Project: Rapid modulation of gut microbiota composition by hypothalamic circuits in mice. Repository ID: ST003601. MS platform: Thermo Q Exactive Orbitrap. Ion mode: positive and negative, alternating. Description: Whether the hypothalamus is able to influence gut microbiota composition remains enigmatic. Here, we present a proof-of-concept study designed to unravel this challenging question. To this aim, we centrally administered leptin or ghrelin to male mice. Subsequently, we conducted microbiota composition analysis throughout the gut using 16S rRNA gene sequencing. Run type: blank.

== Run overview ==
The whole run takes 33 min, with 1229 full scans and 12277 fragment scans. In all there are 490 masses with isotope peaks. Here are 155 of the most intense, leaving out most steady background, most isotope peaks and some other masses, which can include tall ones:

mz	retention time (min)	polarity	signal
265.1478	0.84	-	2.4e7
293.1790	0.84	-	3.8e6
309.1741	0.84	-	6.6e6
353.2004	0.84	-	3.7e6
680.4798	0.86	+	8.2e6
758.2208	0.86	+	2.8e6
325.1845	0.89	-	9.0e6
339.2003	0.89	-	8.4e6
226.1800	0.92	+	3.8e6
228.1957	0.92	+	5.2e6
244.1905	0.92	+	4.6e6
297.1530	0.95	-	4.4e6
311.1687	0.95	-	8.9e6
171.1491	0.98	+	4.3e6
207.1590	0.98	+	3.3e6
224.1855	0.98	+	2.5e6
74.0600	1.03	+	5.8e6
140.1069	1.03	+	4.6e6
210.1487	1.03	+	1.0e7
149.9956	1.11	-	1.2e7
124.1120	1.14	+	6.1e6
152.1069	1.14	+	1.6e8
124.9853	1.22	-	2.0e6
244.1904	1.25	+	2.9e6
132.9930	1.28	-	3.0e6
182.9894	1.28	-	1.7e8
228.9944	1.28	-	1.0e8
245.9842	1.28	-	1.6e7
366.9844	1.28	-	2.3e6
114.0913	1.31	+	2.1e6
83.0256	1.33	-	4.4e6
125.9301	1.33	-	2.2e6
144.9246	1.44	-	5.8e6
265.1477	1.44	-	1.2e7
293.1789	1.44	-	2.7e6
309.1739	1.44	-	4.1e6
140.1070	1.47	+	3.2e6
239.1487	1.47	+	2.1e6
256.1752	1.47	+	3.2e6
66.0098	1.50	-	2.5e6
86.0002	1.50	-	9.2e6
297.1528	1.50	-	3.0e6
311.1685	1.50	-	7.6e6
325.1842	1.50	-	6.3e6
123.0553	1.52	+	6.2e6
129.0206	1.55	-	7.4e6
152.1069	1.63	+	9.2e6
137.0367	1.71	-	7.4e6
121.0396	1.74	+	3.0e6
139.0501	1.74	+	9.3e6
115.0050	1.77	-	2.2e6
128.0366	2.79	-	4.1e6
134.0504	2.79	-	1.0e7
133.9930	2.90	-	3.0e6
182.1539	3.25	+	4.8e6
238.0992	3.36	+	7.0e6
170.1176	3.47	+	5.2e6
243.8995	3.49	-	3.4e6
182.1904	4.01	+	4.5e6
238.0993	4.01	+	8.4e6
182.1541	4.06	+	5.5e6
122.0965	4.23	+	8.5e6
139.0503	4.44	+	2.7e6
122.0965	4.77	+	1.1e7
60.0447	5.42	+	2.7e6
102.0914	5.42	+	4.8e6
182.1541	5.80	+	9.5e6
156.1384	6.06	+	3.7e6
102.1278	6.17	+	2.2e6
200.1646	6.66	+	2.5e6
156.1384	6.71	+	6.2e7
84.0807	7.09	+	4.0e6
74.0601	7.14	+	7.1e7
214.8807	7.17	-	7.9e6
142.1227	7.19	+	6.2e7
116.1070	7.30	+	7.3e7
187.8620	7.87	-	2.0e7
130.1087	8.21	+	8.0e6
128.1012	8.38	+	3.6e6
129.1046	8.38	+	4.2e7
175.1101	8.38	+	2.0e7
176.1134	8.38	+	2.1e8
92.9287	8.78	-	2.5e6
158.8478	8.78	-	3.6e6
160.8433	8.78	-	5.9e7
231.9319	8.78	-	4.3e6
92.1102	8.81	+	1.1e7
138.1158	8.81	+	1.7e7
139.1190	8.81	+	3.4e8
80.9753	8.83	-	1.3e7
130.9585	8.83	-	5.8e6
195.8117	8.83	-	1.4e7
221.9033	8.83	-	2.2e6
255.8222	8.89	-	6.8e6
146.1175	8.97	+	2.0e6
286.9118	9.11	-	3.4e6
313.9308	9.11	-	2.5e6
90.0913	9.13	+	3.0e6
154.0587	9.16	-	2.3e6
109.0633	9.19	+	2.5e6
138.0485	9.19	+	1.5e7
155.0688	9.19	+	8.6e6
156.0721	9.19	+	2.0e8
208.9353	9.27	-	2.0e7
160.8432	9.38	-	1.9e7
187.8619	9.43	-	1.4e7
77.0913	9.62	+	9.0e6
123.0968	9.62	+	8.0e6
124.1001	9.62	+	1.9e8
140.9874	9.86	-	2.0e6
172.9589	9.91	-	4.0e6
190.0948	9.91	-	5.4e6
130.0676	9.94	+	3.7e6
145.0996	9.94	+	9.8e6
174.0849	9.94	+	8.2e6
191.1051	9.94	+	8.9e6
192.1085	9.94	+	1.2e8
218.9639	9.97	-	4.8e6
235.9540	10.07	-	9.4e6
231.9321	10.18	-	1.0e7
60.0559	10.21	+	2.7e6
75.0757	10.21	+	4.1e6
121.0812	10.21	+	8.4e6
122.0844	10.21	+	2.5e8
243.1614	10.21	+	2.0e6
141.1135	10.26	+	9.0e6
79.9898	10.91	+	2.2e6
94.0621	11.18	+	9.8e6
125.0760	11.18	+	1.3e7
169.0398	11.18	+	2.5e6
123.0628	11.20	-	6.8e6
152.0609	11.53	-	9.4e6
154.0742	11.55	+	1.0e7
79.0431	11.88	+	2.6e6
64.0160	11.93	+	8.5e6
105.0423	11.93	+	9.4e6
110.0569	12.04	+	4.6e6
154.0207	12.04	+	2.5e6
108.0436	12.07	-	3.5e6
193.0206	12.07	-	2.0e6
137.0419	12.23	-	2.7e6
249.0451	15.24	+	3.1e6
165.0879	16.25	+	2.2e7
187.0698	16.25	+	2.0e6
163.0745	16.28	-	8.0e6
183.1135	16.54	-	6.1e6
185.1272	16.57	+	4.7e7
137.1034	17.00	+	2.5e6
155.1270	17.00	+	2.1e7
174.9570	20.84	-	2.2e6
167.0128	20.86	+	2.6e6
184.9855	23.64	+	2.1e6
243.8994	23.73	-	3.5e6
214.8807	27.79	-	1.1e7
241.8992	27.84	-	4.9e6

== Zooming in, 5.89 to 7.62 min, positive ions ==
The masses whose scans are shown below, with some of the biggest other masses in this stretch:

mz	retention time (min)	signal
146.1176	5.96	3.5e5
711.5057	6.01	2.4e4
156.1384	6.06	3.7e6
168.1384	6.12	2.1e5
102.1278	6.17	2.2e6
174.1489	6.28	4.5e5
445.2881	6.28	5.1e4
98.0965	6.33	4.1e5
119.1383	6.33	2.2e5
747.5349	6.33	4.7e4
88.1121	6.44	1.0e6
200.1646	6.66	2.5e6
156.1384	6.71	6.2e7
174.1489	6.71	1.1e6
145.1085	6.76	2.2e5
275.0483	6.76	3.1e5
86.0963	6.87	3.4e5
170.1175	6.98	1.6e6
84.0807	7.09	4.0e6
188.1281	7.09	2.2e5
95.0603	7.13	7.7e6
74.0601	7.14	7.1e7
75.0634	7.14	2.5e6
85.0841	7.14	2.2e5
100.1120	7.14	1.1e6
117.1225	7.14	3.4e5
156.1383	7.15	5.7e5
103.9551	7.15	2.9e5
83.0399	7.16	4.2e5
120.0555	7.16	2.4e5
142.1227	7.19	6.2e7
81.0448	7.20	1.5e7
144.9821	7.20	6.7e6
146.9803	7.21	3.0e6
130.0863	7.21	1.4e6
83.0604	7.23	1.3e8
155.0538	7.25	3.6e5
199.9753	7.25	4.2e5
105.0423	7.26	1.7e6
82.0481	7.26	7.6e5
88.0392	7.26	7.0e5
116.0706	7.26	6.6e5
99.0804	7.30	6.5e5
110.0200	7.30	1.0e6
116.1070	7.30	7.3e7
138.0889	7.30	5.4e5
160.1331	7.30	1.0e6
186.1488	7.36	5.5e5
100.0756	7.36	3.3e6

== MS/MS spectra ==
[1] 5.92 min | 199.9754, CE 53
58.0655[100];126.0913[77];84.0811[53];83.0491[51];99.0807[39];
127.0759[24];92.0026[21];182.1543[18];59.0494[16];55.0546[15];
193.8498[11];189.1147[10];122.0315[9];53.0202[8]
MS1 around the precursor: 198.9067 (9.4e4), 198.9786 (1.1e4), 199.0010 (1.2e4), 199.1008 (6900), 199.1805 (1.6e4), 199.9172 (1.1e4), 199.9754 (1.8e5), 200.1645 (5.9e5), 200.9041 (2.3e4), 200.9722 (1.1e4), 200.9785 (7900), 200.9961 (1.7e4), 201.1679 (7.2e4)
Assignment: No confident match or formula. The spectrum may be mixed.

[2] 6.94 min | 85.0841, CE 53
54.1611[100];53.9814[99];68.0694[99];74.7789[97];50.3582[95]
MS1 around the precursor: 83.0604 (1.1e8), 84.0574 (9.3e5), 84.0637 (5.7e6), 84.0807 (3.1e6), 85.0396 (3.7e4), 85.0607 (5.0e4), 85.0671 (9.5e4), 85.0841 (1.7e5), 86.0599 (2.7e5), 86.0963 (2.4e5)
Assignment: Best ion formula, uncertain: C5H10N+. What was isolated is the M+1 isotope of that ion. The spectrum may be mixed.

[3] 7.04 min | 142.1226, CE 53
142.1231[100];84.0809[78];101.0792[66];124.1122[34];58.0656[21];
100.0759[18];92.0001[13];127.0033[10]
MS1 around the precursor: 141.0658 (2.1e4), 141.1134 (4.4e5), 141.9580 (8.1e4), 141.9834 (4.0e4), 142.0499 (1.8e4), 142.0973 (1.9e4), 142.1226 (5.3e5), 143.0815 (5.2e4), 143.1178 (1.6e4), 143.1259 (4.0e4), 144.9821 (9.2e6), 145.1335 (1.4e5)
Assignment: The ion is C8H16NO+.
Annotated peaks:
- 142.1231: C8H16NO+ precursor
- 124.1122: C8H14N+ (H2O lost)
- 100.0759: C5H10NO+ (C3H6 lost)
- 84.0809: C5H10N+ (C3H6O lost)
- 58.0656: C3H8N+ (C5H8O lost)

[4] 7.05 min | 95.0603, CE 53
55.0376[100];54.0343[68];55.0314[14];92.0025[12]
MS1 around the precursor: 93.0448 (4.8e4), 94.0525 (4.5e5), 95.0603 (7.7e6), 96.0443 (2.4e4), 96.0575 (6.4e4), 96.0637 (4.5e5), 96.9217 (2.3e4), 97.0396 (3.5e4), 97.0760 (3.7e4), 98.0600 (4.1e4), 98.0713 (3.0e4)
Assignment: The ion is C5H7N2+. Some main peaks are unassigned, so the spectrum may be mixed.

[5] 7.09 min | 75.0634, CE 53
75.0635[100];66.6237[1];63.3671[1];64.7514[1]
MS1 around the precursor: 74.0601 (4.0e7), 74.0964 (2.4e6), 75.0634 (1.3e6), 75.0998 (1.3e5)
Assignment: The ion is C3H8NO+. What was isolated is the M+1 isotope of that ion.

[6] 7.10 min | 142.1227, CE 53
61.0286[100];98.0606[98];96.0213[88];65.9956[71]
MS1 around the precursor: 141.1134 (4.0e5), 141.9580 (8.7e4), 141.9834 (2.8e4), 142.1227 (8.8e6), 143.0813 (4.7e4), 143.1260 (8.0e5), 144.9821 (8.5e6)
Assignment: Best ion formula, uncertain: C8H16NO+. Some main peaks are unassigned, so the spectrum may be mixed.

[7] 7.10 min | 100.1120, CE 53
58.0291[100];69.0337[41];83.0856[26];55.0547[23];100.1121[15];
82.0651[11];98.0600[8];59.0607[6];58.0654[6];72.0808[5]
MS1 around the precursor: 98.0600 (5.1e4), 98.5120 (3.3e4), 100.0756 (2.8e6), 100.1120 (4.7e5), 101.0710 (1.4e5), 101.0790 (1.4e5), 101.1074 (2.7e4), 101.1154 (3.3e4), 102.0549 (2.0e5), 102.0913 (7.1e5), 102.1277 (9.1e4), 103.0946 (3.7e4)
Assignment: The ion is C6H14N+. The spectrum may be mixed.

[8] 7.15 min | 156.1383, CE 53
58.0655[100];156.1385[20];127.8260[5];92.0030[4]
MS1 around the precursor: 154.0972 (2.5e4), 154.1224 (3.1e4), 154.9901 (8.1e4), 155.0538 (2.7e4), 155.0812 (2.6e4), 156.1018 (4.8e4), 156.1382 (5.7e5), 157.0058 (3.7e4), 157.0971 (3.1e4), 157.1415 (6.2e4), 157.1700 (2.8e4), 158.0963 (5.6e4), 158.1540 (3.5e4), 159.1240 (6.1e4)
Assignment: The ion is C9H18NO+.
Chance of each structure for C9H17NO [M+H]+:
- Triacetonamine, CC1(C)CC(=O)CC(C)(C)N1: 15%
- 2-[(dimethylamino)methyl]cyclohexan-1-one, CN(C)CC1CCCCC1=O: 3%
- not listed: 82%
Annotated peaks:
- 156.1385: C9H18NO+ precursor
- 58.0655: C3H8N+ (C6H10O lost)

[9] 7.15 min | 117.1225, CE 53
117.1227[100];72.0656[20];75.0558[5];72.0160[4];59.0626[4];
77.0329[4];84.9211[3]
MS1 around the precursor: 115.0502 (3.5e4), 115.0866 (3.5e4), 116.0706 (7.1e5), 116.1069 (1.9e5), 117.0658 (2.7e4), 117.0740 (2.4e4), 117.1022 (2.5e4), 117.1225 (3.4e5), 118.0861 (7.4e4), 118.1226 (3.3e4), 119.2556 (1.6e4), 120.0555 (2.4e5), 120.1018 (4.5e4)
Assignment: Losses from the precursor: C2H7N to 72.0656.

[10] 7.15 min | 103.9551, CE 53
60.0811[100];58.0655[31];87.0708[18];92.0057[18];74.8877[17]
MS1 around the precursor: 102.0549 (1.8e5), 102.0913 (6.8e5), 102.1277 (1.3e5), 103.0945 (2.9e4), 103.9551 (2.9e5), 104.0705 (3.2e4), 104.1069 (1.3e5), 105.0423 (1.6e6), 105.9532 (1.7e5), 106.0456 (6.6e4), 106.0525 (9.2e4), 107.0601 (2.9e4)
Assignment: No annotation.

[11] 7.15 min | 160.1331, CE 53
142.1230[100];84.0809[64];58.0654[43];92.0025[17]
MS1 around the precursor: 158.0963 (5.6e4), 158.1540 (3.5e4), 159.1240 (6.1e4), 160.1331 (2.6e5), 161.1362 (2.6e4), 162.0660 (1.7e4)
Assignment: The ion is C8H18NO2+.
Annotated peaks:
- 142.1230: C8H16NO+ (H2O lost)
- 84.0809: C5H10N+ (C3H8O2 lost)
- 58.0654: C3H8N+ (C5H10O2 lost)

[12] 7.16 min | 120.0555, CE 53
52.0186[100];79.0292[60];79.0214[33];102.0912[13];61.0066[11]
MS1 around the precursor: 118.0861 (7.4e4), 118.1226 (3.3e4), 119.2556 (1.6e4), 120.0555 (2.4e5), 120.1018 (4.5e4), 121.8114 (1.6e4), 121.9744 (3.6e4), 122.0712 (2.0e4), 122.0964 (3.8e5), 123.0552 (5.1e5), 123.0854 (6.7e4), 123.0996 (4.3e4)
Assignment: The ion is C6H6N3+.
Annotated peaks:
- 79.0292: C4H3N2+ (C2H3N lost)
- 52.0186: C3H2N+ (C3H4N2 lost)

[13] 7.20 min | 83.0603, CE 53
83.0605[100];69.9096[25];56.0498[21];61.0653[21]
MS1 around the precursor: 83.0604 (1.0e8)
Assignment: Best ion formula, uncertain: C4H7N2+.

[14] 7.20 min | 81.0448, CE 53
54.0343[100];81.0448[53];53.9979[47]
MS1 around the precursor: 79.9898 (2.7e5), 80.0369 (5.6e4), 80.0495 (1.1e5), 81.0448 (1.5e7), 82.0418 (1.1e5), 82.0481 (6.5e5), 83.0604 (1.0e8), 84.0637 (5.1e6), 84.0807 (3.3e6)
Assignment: C4H5N2+; most likely C4H4N2 as [M+H]+. No structure assigned.
Annotated peaks:
- 81.0448: C4H5N2+ precursor
- 54.0343: C3H4N+ (HCN lost)

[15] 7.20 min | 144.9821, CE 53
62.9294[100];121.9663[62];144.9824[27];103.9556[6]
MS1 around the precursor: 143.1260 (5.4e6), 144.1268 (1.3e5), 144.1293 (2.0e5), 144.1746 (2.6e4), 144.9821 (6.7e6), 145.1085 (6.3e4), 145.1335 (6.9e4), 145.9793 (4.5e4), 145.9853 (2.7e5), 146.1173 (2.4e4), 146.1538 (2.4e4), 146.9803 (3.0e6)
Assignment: Reads as inorganic or metal-containing ion.

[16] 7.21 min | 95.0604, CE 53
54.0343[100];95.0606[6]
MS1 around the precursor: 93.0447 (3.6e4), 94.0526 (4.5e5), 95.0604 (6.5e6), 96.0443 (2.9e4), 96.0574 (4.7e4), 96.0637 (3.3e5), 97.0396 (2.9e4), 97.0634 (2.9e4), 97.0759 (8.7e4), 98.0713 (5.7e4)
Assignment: The ion is C5H7N2+.
Annotated peaks:
- 95.0606: C5H7N2+ precursor
- 54.0343: C3H4N+ (C2H3N lost)

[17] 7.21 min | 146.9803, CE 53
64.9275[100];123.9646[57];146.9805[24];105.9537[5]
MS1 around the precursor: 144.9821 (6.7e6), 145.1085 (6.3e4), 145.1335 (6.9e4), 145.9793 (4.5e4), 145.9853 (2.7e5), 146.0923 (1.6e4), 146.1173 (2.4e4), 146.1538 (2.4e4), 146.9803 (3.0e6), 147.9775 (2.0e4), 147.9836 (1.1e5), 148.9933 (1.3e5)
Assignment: Reads as inorganic or metal-containing ion.

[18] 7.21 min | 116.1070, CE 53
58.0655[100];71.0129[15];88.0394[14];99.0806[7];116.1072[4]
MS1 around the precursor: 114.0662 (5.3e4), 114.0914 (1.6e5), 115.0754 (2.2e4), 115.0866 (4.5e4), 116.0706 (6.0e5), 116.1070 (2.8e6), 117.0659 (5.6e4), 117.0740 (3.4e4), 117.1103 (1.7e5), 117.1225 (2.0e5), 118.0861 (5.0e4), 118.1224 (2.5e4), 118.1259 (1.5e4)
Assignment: The ion is C6H14NO+.
Annotated peaks:
- 116.1072: C6H14NO+ precursor
- 99.0806: C6H11O+ (NH3 lost)
- 58.0655: C3H8N+ (C3H6O lost)

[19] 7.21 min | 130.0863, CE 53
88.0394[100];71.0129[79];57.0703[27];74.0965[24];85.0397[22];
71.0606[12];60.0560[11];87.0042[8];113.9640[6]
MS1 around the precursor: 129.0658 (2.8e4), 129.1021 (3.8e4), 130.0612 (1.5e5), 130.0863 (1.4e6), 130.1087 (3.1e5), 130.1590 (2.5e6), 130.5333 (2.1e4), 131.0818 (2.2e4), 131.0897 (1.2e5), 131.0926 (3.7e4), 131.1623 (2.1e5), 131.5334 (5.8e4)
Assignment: C6H12NO2+; most likely C6H11NO2 as [M+H]+. No structure assigned.
Chance of each structure for C6H11NO2 [M+H]+:
- CC(C)NC(=O)C=CO (in silico): 9%
- 3-propoxyprop-2-enamide, CCCOC=CC(N)=O: 3%
- 3-hydroxy-N-propylprop-2-enamide, CCCNC(=O)C=CO: 3%
- not listed: 85%
Annotated peaks:
- 88.0394: C3H6NO2+ (C3H6 lost)
- 74.0965: C4H12N+ (C2O2 lost)
- 71.0129: C3H3O2+ (C3H9N lost)
- 57.0703: C4H9+ (C2H3NO2 lost)

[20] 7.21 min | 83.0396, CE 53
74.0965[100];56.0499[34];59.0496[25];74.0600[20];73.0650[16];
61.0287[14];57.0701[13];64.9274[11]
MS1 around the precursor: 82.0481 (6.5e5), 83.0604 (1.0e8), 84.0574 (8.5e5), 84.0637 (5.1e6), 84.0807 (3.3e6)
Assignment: Unknown. The spectrum may be mixed.

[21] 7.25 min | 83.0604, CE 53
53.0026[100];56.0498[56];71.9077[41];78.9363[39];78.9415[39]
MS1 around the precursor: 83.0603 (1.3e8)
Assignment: The ion is C4H7N2+. This scan alone may not settle the call. Some main peaks are unassigned, so the spectrum may be mixed.

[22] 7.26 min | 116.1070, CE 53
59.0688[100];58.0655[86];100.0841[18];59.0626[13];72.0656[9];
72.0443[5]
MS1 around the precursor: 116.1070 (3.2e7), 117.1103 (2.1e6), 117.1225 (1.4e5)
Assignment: The ion is C6H14NO+. Some main peaks are unassigned, so the spectrum may be mixed.

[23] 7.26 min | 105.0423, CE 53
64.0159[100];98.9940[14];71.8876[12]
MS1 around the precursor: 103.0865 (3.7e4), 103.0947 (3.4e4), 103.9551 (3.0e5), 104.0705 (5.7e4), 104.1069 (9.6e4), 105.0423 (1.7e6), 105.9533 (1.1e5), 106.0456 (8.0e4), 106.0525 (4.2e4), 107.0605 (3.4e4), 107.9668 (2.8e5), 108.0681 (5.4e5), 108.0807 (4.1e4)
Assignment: Best ion formula, uncertain: C4H6N2Na+. Another ion of the same compound would help confirm this.
Annotated peaks:
- 64.0159: C2H3NNa+ (C2H3N lost)

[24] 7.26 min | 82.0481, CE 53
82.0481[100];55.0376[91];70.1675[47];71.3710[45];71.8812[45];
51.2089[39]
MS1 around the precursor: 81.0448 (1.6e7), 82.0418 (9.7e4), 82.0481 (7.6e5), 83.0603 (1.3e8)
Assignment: The ion is C4H5N2+. What was isolated is the M+1 isotope of that ion.

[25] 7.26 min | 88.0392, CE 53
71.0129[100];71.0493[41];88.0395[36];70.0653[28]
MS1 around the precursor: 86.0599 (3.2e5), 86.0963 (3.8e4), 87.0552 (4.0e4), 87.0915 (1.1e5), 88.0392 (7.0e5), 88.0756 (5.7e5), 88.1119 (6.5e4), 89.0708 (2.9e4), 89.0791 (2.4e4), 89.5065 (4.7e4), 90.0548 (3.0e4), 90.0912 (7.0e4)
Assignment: The ion is C3H6NO2+. This scan alone may not settle the call.
Annotated peaks:
- 88.0395: C3H6NO2+ precursor
- 71.0129: C3H3O2+ (NH3 lost)

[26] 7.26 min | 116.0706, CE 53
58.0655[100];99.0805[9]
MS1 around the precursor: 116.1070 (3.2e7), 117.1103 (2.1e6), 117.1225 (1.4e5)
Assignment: The ion is C5H10NO2+.
Annotated peaks:
- 58.0655: C3H8N+ (C2H2O2 lost)

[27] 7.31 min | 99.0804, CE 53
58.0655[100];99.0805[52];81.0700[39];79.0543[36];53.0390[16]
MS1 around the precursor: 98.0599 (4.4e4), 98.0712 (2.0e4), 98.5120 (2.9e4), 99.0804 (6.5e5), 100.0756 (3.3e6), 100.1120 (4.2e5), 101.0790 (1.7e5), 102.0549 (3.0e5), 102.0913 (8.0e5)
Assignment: Appears at about the same time as scan 18, and the two masses fit one molecule, C6H13NO, as [M+H]+ there and [M+H-NH3]+ here. The ion is then C6H11O+.

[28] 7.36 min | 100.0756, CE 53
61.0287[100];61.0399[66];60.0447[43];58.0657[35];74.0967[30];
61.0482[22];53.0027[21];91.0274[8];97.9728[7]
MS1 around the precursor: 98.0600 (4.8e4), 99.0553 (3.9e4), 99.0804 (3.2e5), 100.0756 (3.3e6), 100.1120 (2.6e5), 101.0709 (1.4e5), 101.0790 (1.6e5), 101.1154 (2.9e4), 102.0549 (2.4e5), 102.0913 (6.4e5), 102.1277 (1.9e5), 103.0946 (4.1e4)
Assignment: Best ion formula, uncertain: C5H10NO+. Some main peaks are unassigned, so the spectrum may be mixed.

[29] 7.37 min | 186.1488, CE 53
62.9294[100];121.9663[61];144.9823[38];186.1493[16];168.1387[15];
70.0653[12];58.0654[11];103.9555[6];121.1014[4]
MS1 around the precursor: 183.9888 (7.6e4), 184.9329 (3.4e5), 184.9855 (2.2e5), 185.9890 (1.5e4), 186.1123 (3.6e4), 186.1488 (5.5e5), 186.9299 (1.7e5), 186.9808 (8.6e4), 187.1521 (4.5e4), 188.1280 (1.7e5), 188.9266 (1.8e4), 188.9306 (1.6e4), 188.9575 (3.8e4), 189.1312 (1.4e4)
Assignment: C10H20NO2+; most likely C10H19NO2 as [M+H]+. No structure assigned. Some main peaks are unassigned, so the spectrum may be mixed.

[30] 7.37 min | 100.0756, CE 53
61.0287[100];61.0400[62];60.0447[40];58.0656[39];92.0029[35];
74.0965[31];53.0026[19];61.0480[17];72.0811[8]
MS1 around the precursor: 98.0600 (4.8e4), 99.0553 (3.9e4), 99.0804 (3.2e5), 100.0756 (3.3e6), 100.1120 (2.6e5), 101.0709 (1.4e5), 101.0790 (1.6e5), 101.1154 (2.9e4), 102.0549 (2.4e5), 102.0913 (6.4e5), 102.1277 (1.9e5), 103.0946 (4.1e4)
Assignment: Best ion formula, uncertain: C5H10NO+. Some main peaks are unassigned, so the spectrum may be mixed.

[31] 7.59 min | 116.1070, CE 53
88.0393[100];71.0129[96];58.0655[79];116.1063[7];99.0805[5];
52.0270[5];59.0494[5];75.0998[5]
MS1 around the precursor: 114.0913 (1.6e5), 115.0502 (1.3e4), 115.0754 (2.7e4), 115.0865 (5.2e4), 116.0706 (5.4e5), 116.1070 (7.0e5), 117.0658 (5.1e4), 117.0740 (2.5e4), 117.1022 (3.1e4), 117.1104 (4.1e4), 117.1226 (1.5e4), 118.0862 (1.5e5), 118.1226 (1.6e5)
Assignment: No annotation.

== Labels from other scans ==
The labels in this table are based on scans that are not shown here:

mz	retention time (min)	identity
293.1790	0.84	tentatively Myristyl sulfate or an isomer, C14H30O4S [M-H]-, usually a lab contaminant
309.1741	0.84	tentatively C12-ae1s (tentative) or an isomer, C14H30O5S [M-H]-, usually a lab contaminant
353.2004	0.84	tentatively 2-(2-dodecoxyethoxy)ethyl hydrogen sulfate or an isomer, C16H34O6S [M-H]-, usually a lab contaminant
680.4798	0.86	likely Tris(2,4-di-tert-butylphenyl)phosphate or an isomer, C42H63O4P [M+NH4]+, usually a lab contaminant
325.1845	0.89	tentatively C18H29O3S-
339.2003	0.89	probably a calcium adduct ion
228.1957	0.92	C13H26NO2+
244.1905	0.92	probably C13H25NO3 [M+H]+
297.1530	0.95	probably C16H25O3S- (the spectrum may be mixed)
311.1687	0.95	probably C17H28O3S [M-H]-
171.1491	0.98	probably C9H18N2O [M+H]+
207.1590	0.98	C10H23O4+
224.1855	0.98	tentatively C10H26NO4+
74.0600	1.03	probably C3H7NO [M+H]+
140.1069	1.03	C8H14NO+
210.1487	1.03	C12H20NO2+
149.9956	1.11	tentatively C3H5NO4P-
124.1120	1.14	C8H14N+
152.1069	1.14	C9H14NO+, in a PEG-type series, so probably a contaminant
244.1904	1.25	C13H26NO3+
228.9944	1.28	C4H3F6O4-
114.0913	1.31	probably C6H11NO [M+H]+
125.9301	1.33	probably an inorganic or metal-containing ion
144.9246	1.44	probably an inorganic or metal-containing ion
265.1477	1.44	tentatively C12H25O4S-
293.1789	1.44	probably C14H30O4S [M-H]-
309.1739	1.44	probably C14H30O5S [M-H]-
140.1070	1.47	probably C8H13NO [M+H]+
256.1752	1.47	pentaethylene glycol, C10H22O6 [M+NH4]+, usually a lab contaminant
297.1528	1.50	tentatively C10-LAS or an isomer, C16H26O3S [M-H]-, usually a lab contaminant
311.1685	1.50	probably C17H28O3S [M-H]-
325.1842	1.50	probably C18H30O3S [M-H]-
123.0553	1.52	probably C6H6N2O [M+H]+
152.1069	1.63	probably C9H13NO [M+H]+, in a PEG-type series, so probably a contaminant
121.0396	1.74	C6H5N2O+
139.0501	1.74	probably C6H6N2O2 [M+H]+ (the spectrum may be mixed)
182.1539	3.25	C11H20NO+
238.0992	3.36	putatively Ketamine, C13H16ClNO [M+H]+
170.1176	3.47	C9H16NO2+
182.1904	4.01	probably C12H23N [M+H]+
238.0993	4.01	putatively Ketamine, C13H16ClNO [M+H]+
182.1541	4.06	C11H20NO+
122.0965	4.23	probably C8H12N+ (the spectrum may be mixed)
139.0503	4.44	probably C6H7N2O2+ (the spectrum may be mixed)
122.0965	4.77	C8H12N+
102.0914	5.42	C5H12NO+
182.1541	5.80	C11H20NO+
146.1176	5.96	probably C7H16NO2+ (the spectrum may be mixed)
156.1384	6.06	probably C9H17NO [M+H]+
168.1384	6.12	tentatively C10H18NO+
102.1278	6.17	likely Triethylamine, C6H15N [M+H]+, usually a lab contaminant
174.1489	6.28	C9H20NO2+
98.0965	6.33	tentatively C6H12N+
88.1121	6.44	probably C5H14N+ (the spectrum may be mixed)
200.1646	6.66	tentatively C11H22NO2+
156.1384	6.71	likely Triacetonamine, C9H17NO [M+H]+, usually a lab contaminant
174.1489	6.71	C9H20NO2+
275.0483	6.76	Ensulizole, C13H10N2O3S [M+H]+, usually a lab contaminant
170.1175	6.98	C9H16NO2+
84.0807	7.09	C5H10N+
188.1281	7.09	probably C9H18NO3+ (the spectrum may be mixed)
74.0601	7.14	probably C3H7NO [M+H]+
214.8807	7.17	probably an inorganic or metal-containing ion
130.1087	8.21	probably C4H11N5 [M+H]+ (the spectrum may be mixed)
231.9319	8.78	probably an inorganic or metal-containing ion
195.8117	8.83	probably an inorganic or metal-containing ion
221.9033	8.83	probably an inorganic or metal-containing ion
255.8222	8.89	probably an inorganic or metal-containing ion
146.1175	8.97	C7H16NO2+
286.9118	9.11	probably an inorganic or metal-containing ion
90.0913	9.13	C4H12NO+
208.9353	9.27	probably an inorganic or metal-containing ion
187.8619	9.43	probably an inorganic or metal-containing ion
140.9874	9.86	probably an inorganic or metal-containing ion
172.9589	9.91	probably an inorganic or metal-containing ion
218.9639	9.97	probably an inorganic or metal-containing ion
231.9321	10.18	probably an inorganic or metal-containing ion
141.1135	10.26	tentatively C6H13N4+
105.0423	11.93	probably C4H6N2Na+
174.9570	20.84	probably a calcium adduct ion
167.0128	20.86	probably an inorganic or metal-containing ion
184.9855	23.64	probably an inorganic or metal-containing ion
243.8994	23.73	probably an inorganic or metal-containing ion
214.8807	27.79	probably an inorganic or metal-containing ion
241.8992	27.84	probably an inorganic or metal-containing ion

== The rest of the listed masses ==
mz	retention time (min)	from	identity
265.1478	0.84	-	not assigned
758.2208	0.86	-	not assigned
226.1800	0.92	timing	probably [M+H-H2O]+ of the molecule that gives 244.1905 (C13H25NO3)
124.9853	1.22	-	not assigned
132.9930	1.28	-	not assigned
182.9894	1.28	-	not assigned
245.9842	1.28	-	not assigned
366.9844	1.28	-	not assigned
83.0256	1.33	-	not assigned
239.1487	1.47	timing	probably [M+H]+ of the molecule that gives 256.1752 (pentaethylene glycol), usually a lab contaminant
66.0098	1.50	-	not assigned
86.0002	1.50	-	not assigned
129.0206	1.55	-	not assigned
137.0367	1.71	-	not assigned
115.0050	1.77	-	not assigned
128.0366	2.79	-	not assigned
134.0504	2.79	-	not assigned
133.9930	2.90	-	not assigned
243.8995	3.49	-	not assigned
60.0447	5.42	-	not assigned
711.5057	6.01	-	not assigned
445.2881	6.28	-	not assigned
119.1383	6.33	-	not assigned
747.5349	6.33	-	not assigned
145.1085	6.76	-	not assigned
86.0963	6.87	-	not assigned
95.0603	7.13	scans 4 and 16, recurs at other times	probably C5H7N2+ (the spectrum may be mixed) (perhaps background, or a peak's tail)
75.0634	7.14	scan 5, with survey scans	probably an isotope peak of 74.0601
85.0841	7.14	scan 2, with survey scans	probably an isotope peak of 84.0807
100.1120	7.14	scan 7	probably C6H14N+ (the spectrum may be mixed)
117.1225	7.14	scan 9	not assigned
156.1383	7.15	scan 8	C9H18NO+
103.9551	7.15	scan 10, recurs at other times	not assigned (perhaps background, or a peak's tail)
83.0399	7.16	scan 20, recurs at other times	not assigned (perhaps background, or a peak's tail)
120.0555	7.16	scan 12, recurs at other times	C6H6N3+ (perhaps background, or a peak's tail)
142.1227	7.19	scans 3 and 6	C8H16NO+
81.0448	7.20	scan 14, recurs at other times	probably C4H4N2 [M+H]+ (perhaps background, or a peak's tail)
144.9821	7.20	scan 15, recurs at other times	probably an inorganic or metal-containing ion (perhaps background, or a peak's tail)
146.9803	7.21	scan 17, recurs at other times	probably an inorganic or metal-containing ion (perhaps background, or a peak's tail)
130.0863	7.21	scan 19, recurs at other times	probably C6H11NO2 [M+H]+ (perhaps background, or a peak's tail)
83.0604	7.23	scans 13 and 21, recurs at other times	tentatively C4H7N2+ (perhaps background, or a peak's tail)
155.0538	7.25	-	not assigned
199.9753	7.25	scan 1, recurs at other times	not assigned (perhaps background, or a peak's tail)
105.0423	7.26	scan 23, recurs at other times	tentatively C4H6N2Na+ (perhaps background, or a peak's tail)
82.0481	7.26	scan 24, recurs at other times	perhaps an isotope peak of C4H5N2+ (perhaps background, or a peak's tail)
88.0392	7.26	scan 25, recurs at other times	probably C3H6NO2+ (perhaps background, or a peak's tail)
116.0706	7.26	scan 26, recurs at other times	C5H10NO2+ (perhaps background, or a peak's tail)
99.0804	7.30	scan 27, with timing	probably [M+H-NH3]+ of the molecule that gives 116.1070 (C6H13NO)
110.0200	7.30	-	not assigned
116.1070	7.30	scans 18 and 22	C6H14NO+, which with 138.0889 and 99.0804 fits [M+H]+ of C6H13NO
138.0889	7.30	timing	probably [M+Na]+ of the molecule that gives 116.1070 (C6H13NO)
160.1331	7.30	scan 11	C8H18NO2+
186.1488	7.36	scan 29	probably C10H19NO2 [M+H]+ (the spectrum may be mixed)
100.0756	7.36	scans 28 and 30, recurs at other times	tentatively C5H10NO+ (the spectrum may be mixed) (perhaps background, or a peak's tail)
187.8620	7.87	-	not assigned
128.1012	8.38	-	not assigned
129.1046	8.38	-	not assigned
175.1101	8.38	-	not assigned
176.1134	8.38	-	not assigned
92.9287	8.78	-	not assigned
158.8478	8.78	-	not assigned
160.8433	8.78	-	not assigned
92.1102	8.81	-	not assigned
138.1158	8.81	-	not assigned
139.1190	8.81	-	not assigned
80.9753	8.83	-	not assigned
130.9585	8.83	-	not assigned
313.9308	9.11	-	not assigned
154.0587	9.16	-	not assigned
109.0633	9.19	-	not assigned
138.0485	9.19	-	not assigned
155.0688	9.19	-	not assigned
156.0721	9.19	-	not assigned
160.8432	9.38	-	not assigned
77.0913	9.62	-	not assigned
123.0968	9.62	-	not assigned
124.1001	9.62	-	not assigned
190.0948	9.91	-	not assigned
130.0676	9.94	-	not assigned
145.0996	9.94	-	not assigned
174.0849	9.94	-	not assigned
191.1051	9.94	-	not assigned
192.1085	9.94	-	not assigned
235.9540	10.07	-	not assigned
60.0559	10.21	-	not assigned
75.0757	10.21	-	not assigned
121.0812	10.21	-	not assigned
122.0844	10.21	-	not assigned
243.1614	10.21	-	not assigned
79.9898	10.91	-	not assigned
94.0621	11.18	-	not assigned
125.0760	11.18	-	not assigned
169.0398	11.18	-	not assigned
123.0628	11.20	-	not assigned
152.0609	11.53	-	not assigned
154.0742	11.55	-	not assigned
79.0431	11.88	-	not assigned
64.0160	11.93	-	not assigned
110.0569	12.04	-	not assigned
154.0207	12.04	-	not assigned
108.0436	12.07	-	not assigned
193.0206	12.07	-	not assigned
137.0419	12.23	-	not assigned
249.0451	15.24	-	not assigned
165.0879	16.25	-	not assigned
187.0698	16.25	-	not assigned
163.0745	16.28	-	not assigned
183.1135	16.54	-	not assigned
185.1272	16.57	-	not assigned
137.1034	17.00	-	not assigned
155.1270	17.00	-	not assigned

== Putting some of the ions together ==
- At 0.92 min, 2 masses probably come from one molecule, C13H25NO3: 244.1905 [M+H]+ and 226.1800 [M+H-H2O]+.
- At 1.47 min, 2 masses probably come from one molecule, pentaethylene glycol (C10H22O6), usually a lab contaminant: 256.1752 [M+NH4]+ and 239.1487 [M+H]+.
- At 7.30 min, 3 masses probably come from one molecule, C6H13NO: 116.1070 [M+H]+, 138.0889 [M+Na]+ and 99.0804 [M+H-NH3]+.